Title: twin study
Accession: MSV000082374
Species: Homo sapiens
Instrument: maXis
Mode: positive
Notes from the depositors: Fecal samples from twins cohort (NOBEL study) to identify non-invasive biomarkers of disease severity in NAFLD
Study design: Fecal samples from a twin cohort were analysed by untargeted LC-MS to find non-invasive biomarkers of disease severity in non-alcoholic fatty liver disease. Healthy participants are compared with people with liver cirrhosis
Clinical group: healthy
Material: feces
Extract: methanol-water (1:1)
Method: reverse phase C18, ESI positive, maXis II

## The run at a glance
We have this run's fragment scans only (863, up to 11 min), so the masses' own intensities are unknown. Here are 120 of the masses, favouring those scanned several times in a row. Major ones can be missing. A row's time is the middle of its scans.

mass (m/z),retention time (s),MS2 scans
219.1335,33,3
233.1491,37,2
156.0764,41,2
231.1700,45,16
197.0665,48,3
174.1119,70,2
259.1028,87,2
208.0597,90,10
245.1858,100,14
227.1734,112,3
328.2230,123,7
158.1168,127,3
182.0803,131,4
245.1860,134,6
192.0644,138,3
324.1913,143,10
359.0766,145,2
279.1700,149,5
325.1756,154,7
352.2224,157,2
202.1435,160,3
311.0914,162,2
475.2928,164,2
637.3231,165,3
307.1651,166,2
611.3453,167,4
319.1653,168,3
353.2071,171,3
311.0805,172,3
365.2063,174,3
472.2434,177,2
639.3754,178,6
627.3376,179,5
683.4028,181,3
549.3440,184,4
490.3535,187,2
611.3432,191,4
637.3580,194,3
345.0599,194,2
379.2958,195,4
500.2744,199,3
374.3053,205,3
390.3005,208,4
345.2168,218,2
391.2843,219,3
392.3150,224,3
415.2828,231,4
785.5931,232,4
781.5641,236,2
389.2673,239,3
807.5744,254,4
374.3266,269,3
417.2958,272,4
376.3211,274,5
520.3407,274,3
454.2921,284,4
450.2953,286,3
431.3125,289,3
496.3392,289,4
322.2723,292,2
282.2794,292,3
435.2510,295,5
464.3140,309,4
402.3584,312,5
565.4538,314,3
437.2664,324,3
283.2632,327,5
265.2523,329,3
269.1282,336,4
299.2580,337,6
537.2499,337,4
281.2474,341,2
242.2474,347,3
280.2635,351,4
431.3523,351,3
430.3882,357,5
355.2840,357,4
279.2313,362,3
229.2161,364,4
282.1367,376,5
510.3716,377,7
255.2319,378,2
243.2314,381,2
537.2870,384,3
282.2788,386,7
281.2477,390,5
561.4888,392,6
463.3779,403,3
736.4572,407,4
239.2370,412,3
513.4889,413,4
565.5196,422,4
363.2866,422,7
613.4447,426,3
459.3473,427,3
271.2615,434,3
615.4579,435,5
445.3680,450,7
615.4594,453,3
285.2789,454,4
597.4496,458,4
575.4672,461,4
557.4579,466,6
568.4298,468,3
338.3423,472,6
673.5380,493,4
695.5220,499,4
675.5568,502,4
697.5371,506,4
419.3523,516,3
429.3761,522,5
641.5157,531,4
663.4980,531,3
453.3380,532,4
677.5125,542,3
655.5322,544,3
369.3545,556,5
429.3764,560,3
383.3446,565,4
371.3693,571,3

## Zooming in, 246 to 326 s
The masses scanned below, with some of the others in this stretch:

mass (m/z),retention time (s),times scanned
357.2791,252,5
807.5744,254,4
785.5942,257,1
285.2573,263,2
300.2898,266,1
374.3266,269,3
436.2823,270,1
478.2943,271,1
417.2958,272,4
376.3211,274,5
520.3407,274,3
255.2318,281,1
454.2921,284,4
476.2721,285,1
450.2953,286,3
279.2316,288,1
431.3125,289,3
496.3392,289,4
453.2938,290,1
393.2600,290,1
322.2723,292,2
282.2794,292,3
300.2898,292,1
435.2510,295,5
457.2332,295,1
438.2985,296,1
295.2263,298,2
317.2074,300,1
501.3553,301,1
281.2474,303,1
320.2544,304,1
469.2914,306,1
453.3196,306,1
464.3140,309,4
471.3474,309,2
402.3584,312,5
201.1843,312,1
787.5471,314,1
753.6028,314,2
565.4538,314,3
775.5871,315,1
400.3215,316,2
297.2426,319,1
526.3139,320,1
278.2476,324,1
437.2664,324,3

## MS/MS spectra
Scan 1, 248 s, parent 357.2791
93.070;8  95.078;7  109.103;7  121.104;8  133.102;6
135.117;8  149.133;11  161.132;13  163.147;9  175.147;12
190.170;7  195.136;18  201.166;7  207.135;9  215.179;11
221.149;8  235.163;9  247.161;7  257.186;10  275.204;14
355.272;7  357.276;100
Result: Composition C24H37O2+; not identified further.

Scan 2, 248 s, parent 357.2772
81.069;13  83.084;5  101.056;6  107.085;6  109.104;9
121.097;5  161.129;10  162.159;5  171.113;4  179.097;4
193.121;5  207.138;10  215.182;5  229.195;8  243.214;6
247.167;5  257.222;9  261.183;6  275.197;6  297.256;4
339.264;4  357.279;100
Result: Composition C24H37O2+; not identified further.

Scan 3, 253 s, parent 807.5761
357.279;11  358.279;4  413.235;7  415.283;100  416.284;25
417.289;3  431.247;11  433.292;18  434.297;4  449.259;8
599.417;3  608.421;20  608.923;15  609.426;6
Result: Composition C48H80NaO8+; not identified further. This scan alone may not settle the call.
Peaks:
357.279 C24H37O2+

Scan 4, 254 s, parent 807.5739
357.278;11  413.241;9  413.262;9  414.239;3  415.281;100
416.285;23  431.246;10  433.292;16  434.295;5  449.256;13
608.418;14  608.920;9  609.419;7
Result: Composition C48H80NaO8+; not identified further. This scan alone may not settle the call.
Peaks:
357.278 C24H37O2+

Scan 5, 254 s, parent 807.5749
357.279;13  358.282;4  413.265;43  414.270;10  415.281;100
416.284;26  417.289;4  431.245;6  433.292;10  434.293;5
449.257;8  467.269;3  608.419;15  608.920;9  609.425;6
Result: Composition C48H80NaO8+; not identified further. This scan alone may not settle the call.
Peaks:
357.279 C24H37O2+

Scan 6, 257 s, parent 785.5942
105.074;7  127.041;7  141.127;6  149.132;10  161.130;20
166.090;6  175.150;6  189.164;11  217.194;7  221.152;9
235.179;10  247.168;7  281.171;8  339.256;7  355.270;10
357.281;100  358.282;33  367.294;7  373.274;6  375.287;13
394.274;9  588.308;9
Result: Composition C48H81O8+; not identified further. This scan alone may not settle the call.

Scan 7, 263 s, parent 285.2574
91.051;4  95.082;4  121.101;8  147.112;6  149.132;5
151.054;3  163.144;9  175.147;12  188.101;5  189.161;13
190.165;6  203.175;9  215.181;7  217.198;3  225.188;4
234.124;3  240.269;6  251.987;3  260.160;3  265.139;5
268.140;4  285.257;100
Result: Tentative composition C21H33+.

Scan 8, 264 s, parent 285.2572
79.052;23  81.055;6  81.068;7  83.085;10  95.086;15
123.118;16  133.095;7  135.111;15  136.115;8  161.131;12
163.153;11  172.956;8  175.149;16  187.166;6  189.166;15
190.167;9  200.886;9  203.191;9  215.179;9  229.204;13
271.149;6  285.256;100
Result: Tentative composition C21H33+. This scan alone may not settle the call.

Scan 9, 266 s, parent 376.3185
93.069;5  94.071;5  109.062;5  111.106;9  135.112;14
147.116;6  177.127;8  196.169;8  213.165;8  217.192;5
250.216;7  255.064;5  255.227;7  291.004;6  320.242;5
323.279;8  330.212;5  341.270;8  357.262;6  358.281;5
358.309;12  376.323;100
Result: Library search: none. Formula: undetermined. By mass alone: 147.116 C11H15+, 93.069 C7H9+.

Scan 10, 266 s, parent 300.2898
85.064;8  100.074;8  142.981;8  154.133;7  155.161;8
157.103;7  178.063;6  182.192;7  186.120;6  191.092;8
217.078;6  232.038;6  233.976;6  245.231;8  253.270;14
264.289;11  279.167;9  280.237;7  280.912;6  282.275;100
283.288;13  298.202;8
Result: Composition C18H38NO2+; not identified further. This scan alone may not settle the call.

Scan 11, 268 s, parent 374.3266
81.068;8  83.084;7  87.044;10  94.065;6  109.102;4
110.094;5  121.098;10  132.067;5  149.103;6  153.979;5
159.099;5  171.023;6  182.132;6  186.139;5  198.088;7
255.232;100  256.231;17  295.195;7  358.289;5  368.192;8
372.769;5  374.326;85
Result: Tentative composition C21H44NO4+. This scan alone may not settle the call.
Peaks:
374.326 C21H44NO4+ precursor
255.232 C16H31O2+
94.065 C6H8N+
87.044 C4H7O2+
83.084 C6H11+

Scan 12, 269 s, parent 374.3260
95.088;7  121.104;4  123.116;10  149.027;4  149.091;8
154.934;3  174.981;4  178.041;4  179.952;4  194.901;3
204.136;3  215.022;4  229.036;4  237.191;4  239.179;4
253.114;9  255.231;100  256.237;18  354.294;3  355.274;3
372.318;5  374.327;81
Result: Tentative composition C21H44NO4+. This scan alone may not settle the call.
Peaks:
374.327 C21H44NO4+ precursor
255.231 C16H31O2+
123.116 C9H15+

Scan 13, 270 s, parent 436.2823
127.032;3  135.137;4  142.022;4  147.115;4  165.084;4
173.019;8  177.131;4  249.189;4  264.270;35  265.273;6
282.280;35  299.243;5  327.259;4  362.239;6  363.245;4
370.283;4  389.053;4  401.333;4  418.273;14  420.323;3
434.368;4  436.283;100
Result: Tentative composition C21H43NO6P+. This scan alone may not settle the call.

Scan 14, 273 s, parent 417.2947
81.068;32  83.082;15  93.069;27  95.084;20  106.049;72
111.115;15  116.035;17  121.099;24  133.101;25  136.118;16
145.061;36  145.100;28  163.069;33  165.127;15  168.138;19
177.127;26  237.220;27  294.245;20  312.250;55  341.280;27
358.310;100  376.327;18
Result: Tentative composition C21H41N2O6+. This scan alone may not settle the call.

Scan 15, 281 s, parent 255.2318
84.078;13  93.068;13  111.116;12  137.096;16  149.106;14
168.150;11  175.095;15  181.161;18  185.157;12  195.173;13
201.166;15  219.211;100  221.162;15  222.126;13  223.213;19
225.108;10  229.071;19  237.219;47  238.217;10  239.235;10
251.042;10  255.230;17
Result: C16H31O2+; most likely C16H30O2 as [M+H]+. No structure assigned.
Structure candidates for C16H30O2 [M+H]+, most likely first:
0.14 5-Dodecyldihydro-2(3H)-furanone, CCCCCCCCCCCCC1CCC(=O)O1
0.86 not listed
Peaks:
255.230 C16H31O2+ precursor
237.219 C16H29O+ loss of H2O
219.211 C16H27+ loss of 2 H2O
195.173 C13H23O+ loss of C3H8O
137.096 C9H13O+
111.116 C8H15+

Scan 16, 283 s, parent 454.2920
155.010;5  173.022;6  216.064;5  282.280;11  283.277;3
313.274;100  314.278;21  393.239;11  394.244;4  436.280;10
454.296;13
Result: [M+H]+ of LPE 16:0, C21H44NO7P (rule-based lipid annotation).
Peaks:
454.296 C21H45NO7P+ precursor
436.280 C21H43NO6P+ loss of H2O
393.239 C19H38O6P+ loss of C2H7NO
313.274 C19H37O3+
155.010 C3H8O5P+

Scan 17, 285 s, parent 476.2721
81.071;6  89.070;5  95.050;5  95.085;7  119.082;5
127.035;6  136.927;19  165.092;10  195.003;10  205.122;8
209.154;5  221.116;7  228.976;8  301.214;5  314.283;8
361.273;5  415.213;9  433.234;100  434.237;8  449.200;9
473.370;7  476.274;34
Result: Appears at about the same time as scan 16, and the two masses fit one molecule, C21H44NO7P, as [M+H]+ there and [M+Na]+ here. A weak lead: LPE 16:0, C21H44NO7P, [M+Na]+.
Peaks:
476.274 C21H44NNaO7P+ precursor
433.234 C19H39NaO7P+ loss of C2H5N
221.116 C13H17O3+
209.154 C13H21O2+
205.122 C13H17O2+
95.085 C7H11+
95.050 C6H7O+

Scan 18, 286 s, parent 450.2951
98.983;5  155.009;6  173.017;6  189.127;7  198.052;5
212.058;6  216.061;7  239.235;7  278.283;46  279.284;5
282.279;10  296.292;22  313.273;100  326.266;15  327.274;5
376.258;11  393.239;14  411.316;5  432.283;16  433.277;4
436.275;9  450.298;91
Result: Tentative composition C22H45NO6P+.
Peaks:
450.298 C22H45NO6P+ precursor
432.283 C22H43NO5P+ loss of H2O
393.239 C19H38O6P+ loss of C3H7N
376.258 C19H39NO4P+ loss of C3H6O2
313.273 C19H37O3+
296.292 C19H38NO+
282.279 C18H36NO+
278.283 C19H36N+
239.235 C16H31O+
216.061 C5H15NO6P+
198.052 C5H13NO5P+
189.127 C13H17O+
155.009 C3H8O5P+
98.983 H4O4P+

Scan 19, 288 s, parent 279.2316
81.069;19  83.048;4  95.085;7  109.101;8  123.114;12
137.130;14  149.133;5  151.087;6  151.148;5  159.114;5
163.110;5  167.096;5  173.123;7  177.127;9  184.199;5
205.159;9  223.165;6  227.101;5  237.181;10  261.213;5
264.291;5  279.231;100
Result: Composition C18H31O2+; not identified further.

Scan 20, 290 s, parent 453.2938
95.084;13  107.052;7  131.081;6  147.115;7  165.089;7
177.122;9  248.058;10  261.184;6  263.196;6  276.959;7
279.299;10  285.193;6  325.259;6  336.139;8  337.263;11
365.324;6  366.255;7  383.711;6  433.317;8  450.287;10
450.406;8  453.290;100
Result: Composition C22H42N2NaO6+; not identified further. This ion alone may not settle the call.

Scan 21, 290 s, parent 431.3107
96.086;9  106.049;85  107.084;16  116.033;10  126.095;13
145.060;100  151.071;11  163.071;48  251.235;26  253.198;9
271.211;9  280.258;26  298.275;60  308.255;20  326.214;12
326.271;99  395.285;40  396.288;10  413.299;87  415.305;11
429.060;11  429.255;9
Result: Tentative composition C22H43N2O6+. This scan alone may not settle the call.
Peaks:
413.299 C22H41N2O5+ loss of H2O
251.235 C17H31O+
163.071 C5H11N2O4+
151.071 C4H11N2O4+
145.060 C5H9N2O3+
116.033 C4H6NO3+
106.049 C3H8NO3+

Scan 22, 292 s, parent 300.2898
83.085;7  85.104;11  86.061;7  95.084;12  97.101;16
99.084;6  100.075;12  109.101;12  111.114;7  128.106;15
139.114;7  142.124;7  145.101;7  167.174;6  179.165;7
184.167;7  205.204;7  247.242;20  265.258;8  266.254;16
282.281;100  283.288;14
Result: Composition C18H38NO2+; not identified further. This scan alone may not settle the call.

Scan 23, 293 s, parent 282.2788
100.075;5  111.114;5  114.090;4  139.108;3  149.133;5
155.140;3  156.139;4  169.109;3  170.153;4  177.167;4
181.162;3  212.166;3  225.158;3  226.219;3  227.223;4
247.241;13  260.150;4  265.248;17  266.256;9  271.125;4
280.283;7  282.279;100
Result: Composition C18H36NO+; not identified further.

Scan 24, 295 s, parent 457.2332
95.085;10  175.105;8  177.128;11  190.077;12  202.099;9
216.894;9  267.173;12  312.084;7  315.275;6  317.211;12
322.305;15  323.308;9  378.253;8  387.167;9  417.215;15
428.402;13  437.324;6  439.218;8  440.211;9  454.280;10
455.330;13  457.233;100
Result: Composition C21H39NaO7P+; not identified further. This ion alone may not settle the call.

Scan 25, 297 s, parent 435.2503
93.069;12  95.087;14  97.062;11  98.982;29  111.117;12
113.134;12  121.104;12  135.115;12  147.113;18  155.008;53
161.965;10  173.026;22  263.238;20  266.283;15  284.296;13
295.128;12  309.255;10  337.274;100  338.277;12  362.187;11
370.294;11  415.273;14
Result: Probably LPA 18:2, C21H39O7P, as [M+H]+. Much of the strong signal is not assigned to this ion.

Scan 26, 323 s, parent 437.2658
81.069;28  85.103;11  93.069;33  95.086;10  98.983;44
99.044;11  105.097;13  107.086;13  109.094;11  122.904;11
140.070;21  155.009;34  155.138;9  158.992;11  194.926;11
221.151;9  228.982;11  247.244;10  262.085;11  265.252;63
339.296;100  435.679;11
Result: Tentative composition C21H42O7P+. Much of the strong signal is not assigned to this ion.

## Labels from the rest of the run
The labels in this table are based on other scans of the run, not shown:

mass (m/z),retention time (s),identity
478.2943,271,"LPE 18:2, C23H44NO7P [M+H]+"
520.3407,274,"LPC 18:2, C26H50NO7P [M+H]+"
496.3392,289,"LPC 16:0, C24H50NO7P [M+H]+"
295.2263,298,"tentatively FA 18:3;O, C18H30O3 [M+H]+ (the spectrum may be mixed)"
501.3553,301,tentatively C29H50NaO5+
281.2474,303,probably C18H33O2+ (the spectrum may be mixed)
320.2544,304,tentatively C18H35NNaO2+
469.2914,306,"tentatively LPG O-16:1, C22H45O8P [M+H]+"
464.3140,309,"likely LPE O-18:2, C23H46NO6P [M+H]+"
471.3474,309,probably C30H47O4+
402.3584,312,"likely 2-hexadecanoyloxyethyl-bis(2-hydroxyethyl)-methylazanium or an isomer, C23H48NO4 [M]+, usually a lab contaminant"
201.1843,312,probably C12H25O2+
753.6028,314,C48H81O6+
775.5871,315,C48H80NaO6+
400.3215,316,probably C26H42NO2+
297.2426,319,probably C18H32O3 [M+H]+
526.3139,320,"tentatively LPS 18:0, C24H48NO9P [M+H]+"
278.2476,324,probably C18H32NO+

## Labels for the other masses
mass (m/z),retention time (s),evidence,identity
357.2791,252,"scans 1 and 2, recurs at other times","probably C24H37O2+ (perhaps background, or a peak's tail)"
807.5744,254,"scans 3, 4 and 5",probably C48H80NaO8+
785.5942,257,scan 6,probably C48H81O8+
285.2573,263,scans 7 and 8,tentatively C21H33+
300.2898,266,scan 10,probably C18H38NO2+
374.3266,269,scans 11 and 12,tentatively C21H44NO4+
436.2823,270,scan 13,tentatively C21H43NO6P+
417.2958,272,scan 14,tentatively C21H41N2O6+
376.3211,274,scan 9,unknown
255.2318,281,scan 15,probably C16H30O2 [M+H]+
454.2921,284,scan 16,"LPE 16:0, C21H44NO7P [M+H]+"
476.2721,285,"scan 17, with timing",probably [M+Na]+ of the molecule that gives 454.2921 (LPE 16:0)
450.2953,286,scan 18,tentatively C22H45NO6P+
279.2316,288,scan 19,probably C18H31O2+
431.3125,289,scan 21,tentatively C22H43N2O6+
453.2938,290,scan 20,probably C22H42N2NaO6+
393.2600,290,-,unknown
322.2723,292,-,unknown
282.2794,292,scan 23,probably C18H36NO+
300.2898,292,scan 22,probably C18H38NO2+
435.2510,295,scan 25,"likely LPA 18:2, C21H39O7P [M+H]+ (the spectrum may be mixed)"
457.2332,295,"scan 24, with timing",probably [M+Na]+ of the molecule that gives 435.2510 (likely LPA 18:2)
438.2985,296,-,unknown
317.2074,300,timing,probably [M+Na]+ of the molecule that gives 295.2263 (tentatively FA 18:3;O)
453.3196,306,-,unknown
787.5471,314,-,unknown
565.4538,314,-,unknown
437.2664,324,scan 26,tentatively C21H42O7P+ (the spectrum may be mixed)

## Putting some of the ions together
- At 284 s, 2 masses probably come from one molecule, LPE 16:0 (C21H44NO7P): 454.2921 [M+H]+ and 476.2721 [M+Na]+.
- At 295 s, 2 masses probably come from one molecule, likely LPA 18:2 (C21H39O7P): 435.2510 [M+H]+ and 457.2332 [M+Na]+.
- At 298 s, 2 masses probably come from one molecule, tentatively FA 18:3;O (C18H30O3): 295.2263 [M+H]+ and 317.2074 [M+Na]+.